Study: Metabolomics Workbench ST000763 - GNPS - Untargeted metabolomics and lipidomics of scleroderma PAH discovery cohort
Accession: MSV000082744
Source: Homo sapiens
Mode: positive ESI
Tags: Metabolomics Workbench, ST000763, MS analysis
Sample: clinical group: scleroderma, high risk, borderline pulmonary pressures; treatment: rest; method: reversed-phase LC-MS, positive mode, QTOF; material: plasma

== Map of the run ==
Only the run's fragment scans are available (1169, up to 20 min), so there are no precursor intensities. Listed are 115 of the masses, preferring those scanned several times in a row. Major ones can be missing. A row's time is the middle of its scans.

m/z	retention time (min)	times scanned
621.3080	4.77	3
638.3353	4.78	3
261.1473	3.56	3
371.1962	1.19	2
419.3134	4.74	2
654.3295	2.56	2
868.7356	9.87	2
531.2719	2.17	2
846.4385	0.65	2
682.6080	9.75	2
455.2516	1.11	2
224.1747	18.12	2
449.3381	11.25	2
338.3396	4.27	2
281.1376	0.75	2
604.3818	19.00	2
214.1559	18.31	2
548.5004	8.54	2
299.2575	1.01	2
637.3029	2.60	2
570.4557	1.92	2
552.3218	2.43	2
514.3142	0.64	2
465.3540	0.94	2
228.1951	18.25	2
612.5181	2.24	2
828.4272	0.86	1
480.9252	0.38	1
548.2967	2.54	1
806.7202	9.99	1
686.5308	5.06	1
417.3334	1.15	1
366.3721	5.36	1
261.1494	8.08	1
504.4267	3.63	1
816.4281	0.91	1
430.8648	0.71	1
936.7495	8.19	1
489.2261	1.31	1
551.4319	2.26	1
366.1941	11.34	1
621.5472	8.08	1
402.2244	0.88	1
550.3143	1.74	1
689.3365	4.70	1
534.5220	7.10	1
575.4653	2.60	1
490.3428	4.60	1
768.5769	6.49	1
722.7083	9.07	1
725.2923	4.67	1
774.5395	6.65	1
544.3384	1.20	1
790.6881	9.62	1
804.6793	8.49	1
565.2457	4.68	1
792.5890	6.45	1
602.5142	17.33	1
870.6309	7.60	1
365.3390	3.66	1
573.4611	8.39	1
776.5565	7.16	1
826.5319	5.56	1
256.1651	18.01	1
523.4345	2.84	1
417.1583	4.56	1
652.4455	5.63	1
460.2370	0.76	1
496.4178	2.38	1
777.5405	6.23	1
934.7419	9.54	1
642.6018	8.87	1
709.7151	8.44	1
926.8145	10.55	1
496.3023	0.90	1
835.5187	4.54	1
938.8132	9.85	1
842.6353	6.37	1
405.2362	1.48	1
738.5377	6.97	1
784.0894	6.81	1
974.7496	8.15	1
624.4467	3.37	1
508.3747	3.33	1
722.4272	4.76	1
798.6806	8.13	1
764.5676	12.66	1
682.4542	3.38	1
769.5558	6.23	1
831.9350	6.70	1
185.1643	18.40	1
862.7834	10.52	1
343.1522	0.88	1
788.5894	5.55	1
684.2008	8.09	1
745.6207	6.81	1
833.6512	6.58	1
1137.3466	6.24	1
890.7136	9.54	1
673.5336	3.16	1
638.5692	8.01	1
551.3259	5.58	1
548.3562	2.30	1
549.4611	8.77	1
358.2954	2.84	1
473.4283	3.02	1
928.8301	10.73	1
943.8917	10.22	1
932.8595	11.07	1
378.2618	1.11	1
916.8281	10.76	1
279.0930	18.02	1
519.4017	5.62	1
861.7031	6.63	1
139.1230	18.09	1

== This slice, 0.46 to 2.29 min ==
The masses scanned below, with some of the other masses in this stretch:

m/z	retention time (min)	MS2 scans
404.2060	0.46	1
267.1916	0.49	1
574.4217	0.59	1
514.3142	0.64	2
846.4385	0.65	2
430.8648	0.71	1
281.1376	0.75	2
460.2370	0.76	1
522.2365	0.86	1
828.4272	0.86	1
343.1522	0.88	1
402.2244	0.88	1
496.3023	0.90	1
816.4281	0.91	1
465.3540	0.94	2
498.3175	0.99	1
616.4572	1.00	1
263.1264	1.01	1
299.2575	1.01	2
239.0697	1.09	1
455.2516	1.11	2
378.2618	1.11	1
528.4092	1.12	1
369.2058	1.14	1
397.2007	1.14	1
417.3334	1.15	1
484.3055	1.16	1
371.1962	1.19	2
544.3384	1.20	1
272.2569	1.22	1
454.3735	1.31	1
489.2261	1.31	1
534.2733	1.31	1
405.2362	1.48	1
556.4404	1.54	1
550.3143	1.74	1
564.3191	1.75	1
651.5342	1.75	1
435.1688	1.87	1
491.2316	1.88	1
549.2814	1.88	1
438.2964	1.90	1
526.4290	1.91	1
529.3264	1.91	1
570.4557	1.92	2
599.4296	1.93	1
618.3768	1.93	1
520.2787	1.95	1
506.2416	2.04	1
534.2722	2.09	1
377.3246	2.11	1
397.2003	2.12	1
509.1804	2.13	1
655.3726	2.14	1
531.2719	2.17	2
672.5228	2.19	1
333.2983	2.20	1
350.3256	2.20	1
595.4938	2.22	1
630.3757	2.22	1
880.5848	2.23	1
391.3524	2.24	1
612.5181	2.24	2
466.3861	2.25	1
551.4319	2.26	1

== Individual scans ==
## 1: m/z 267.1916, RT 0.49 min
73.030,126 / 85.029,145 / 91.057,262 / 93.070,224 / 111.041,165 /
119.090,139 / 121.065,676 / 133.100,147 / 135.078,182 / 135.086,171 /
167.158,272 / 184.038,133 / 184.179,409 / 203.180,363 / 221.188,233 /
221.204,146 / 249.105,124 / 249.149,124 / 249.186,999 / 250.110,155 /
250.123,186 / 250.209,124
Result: Unknown.

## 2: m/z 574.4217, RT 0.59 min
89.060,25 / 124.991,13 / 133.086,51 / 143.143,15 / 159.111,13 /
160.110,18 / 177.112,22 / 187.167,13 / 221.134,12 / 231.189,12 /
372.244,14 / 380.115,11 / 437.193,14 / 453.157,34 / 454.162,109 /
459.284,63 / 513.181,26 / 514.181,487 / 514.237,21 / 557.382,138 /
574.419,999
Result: Low-mass fragments fit 133.086 C6H13O3+, 89.060 C4H9O2+.

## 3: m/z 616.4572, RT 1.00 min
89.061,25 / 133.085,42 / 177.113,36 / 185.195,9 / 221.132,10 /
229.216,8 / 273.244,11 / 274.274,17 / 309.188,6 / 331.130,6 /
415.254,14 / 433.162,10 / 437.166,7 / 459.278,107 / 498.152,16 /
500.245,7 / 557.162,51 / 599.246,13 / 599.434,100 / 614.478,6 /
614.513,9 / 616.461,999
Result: Likely formula C30H62O11 ([M+NH4]+, ion C30H66NO11+). Likely class: Organooxygen compounds.
Chance of each structure for C30H62O11 [M+NH4]+:
- CCCCCCCCCCOCCOCCOCCOCCOCCOCCOCCOCCOCCOCCO 0.50
- CCCCCCC(CCC)OCCOCCOCCOCCOCCOCCOCCOCCOCCOCCO 0.06
- CCCCCCCCCCC(O)COCCOCCOCCOCCOCCOCCOCCOCCOCCO 0.05
- something else 0.39
Peak assignments:
- 133.085 = C6H13O3+
- 177.113 = C8H17O4+
- 221.132 = C17H17+
- 229.216 = C14H29O2+
- 273.244 = C16H33O3+
- 274.274 = C16H36NO2+
- 415.254 = C18H39O10+
- 459.278 = C20H43O11+
- 599.434 = C30H63O11+ loss of NH3
- 616.461 = C30H66NO11+ precursor

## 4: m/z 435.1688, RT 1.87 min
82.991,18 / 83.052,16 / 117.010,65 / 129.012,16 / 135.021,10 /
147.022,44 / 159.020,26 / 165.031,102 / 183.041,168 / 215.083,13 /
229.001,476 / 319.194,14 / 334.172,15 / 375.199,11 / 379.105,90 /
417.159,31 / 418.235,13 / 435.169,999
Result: Likely formula C19H32O7P2 ([M+H]+, ion C19H33O7P2+).

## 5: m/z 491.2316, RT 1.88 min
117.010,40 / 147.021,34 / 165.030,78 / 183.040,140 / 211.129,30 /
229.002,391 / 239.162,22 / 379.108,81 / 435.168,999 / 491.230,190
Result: Tentative composition C23H41O7P2+. Likely class: Benzene and substituted derivatives.
Peak assignments:
- 165.030 = C5H10O4P+
- 229.002 = C5H11O6P2+
- 379.108 = C15H25O7P2+
- 435.168 = C19H33O7P2+ loss of C4H8
- 491.230 = C23H41O7P2+ precursor

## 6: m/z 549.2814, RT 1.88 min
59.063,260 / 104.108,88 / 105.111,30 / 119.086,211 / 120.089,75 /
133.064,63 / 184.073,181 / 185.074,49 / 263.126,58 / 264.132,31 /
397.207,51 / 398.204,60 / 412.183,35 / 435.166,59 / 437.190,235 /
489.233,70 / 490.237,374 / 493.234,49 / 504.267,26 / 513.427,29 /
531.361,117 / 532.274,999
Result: Low-mass fragments fit 119.086 C9H11+, 104.108 C5H14NO+.

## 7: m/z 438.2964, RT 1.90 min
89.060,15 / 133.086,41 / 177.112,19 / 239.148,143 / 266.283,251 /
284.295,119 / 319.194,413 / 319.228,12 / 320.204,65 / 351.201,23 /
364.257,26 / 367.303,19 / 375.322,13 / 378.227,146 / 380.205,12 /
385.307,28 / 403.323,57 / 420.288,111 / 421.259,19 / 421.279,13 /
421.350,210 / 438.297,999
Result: Composition C21H45NO6P+; not identified further. A better scan would help confirm this.

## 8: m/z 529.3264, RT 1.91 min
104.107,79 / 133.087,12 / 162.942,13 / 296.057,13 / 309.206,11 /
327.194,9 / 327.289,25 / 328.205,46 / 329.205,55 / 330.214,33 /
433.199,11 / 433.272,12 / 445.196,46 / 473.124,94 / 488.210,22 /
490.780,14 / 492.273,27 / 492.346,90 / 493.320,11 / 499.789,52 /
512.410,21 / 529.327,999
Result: Low-mass fragments fit 104.107 C5H14NO+. Often a marker: 104.107 (choline); isomers are possible.

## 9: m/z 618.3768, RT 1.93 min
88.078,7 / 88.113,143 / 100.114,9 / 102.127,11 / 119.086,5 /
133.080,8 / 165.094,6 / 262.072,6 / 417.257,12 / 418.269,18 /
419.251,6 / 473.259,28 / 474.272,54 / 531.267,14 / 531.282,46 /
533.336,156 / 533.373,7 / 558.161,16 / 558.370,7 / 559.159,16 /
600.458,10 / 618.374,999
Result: Low-mass fragments fit 102.127 C6H16N+, 88.113 C5H14N+.

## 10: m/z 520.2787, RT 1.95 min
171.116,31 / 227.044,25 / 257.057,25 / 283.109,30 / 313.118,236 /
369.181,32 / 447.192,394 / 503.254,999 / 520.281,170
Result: Precursor loses NH3 to 503.254. Candidate ion formulas, none certain: C30H38N3O5+, score 0.73. Assuming C30H38N3O5+: assigned ions: 503.254 C30H35N2O5+, 447.192 C26H27N2O5+, 313.118 C17H17N2O4+.

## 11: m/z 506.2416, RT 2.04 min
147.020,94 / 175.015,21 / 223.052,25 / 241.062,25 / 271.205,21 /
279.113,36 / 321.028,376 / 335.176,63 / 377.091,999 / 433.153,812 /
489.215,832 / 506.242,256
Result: Likely formula C23H38O7P2 ([M+NH4]+, ion C23H42NO7P2+).
Chance of each structure for C23H38O7P2 [M+NH4]+:
- CC(C)(C)c1cc(C(C)(C)C)c(OP2OCC3(CO2)COP(=O)(O)OC3)c(C(C)(C)C)c1 (in silico) 0.18
- something else 0.82
Peak assignments:
- 147.020 = C5H8O3P+
- 321.028 = C11H15O7P2+
- 377.091 = C15H23O7P2+
- 433.153 = C19H31O7P2+ loss of C4H11N
- 489.215 = C23H39O7P2+ loss of NH3
- 506.242 = C23H42NO7P2+ precursor

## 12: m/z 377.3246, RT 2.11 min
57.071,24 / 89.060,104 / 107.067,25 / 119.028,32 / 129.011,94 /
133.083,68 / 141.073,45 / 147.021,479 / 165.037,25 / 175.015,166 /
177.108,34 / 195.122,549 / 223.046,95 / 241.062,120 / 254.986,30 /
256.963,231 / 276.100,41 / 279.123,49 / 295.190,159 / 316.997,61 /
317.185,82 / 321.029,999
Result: Tentative composition C21H45O5+.

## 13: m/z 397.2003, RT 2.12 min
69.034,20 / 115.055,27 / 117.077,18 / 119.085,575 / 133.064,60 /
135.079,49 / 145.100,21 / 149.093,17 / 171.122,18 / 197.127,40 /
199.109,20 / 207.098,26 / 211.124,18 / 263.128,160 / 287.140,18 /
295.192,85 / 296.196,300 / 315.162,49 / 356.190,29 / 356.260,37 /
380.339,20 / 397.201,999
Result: Tentative composition C24H29O5+.
Chance of each structure for C24H30O6 [M+H-H2O]+:
- Dimethyldibenzylidene sorbitol, Cc1ccc(C2OC3COC(c4ccc(C)c(C)c4)OC3C(C(O)CO)O2)cc1C 0.17
- something else 0.83
Peak assignments:
- 115.055 = C9H7+
- 119.085 = C9H11+
- 133.064 = C9H9O+
- 263.128 = C15H19O4+
- 397.201 = C24H29O5+ precursor

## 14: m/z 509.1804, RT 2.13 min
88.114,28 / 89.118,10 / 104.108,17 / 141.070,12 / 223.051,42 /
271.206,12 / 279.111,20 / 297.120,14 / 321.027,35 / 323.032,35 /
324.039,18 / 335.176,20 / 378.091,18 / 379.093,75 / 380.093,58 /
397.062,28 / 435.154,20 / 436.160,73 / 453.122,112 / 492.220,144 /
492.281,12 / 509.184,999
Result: Low-mass fragments fit 141.070 C11H9+, 104.108 C5H14NO+.

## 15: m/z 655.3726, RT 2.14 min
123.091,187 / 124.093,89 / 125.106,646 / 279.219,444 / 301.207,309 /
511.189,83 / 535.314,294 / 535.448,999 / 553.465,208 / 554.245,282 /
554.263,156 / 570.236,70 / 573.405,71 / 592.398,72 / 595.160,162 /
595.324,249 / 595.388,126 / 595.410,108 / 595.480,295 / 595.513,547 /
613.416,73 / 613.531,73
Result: Low-mass fragments fit 125.106 C7H13N2+, 123.091 C7H11N2+.

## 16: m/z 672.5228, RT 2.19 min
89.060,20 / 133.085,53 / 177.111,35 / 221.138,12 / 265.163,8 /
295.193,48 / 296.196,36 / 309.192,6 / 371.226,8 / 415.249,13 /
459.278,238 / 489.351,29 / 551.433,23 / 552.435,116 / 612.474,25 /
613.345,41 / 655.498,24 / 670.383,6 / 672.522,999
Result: Tentative composition C34H74NO11+. Likely class: Organooxygen compounds.
Peak assignments:
- 89.060 = C4H9O2+
- 133.085 = C6H13O3+
- 177.111 = C8H17O4+
- 221.138 = C10H21O5+
- 295.193 = C20H25NO+•
- 459.278 = C20H43O11+
- 655.498 = C34H71O11+ loss of NH3
- 672.522 = C34H74NO11+ precursor

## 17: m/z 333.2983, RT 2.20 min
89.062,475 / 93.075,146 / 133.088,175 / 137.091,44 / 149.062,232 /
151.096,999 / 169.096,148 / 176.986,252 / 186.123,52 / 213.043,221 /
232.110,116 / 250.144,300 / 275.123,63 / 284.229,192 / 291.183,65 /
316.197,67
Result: Tentative composition C19H41O4+.

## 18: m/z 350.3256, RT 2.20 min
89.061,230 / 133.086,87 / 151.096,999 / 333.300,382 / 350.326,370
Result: [M+NH4]+ of C19H40O4; a weak lead is 2-[2-(2-tridecoxyethoxy)ethoxy]ethanol, CCCCCCCCCCCCCOCCOCCOCCO or something close to it. Likely class: Organooxygen compounds.
Peak assignments:
- 151.096 = C6H15O4+
- 333.300 = C19H41O4+ loss of NH3
- 350.326 = C19H44NO4+ precursor

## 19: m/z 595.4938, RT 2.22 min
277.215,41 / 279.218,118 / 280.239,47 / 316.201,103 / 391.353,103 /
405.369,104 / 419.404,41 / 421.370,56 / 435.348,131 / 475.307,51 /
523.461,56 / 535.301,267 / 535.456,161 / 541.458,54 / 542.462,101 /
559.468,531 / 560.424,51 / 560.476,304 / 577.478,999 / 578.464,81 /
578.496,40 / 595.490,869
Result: Tentative composition C36H67O6+. A better scan would help confirm this.

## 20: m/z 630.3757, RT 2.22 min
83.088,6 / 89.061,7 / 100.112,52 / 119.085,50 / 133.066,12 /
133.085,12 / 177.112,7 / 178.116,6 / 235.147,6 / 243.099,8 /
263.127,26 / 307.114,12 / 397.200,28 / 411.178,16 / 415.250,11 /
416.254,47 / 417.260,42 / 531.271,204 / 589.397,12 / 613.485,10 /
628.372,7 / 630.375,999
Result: Low-mass fragments fit 119.085 C9H11+, 100.112 C6H14N+. Candidate ion formulas, none certain: C32H57NO9P+, score 0.38.

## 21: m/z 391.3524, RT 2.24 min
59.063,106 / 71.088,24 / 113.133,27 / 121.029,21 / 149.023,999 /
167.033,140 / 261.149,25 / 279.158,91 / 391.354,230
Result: Composition C21H47N2O4+; not identified further. Another ion of the same compound would help confirm this.

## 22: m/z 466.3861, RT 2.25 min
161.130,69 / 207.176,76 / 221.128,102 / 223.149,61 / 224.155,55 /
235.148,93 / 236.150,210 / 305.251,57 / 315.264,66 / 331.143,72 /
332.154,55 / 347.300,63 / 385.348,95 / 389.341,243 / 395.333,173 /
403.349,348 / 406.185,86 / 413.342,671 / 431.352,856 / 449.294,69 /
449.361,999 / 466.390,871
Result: Tentative composition C28H52NO4+.
Chance of each structure for C28H48O4 [M+NH4]+:
- CC(C)CCCC(C)C1CCC2C(CC(=O)O)C(C3(C)CCC(O)CC3=O)CCC2(C)C1 0.21
- CC=CCC1C(CC)C=CC(CCCCCCCC(=O)O)C1CCCCCCCC(=O)O 0.03
- something else 0.76
Peak assignments:
- 223.149 = C17H19+
- 235.148 = C18H19+
- 385.348 = C27H45O+
- 389.341 = C26H45O2+ loss of C2H7NO2
- 395.333 = C28H43O+
- 413.342 = C28H45O2+ loss of 2 H2O + NH3
- 431.352 = C28H47O3+ loss of H2O + NH3
- 449.361 = C28H49O4+ loss of NH3
- 466.390 = C28H52NO4+ precursor

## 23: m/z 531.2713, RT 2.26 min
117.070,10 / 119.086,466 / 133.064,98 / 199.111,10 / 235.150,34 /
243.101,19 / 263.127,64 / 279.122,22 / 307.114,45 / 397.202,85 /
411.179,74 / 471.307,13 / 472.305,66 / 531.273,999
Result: Tentative composition C33H39O6+. Another ion of the same compound would help confirm this.
Peak assignments:
- 119.086 = C9H11+
- 133.064 = C9H9O+
- 243.101 = C15H15O3+
- 263.127 = C15H19O4+
- 279.122 = C15H19O5+
- 397.202 = C24H29O5+
- 411.179 = C24H27O6+
- 531.273 = C33H39O6+ precursor

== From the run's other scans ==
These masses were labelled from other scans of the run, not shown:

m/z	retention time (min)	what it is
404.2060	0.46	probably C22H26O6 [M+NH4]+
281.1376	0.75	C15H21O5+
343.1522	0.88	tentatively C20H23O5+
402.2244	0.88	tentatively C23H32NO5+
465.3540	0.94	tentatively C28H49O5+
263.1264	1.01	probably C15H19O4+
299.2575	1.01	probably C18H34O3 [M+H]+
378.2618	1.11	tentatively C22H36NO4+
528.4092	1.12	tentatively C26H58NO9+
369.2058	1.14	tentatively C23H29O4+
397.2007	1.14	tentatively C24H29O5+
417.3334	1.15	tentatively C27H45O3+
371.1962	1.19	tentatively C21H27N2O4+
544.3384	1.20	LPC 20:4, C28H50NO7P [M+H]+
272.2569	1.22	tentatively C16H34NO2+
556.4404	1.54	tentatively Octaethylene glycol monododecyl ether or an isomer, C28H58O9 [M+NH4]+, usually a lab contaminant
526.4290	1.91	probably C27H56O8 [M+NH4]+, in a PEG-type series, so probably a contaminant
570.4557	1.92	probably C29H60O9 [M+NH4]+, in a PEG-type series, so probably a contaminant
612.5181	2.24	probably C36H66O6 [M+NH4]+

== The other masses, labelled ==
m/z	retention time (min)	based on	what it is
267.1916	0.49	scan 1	unknown
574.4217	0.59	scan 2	unknown
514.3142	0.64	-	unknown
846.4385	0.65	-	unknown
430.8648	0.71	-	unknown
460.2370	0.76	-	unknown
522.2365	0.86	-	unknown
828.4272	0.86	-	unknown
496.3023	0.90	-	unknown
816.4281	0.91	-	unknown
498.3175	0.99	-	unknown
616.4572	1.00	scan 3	probably C30H62O11 [M+NH4]+
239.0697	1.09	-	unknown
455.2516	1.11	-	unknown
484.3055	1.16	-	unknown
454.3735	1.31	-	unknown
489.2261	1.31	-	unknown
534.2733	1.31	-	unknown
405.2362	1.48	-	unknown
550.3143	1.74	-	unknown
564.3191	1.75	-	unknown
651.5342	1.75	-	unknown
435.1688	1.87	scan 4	probably C19H32O7P2 [M+H]+
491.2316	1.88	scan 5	tentatively C23H41O7P2+
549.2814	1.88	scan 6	unknown
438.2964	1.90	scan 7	probably C21H45NO6P+
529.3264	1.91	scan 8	unknown
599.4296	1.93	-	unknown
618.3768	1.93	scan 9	unknown
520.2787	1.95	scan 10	unknown
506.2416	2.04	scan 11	probably C23H38O7P2 [M+NH4]+
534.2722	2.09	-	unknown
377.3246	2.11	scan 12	tentatively C21H45O5+
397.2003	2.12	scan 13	tentatively C24H29O5+
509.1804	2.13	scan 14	unknown
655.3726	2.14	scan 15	unknown
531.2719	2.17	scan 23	tentatively C33H39O6+
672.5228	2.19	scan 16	tentatively C34H74NO11+, in a PEG-type series, so probably a contaminant
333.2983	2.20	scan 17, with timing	probably [M+H]+ of the molecule that gives 350.3256 (tentatively 2-[2-(2-tridecoxyethoxy)ethoxy]ethanol or an isomer), usually a lab contaminant
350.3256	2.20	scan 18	tentatively 2-[2-(2-tridecoxyethoxy)ethoxy]ethanol or an isomer, C19H40O4 [M+NH4]+, usually a lab contaminant
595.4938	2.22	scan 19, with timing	probably [M+H]+ of the molecule that gives 612.5181 (C36H66O6)
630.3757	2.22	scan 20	unknown
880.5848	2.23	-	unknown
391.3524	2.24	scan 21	probably C21H47N2O4+
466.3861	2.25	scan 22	tentatively C28H52NO4+
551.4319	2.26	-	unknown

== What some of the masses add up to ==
- At 2.20 min, 2 masses probably come from one molecule, tentatively 2-[2-(2-tridecoxyethoxy)ethoxy]ethanol or an isomer (C19H40O4), usually a lab contaminant: 350.3256 [M+NH4]+ and 333.2983 [M+H]+.
- At 2.24 min, 2 masses probably come from one molecule, C36H66O6: 612.5181 [M+NH4]+ and 595.4938 [M+H]+.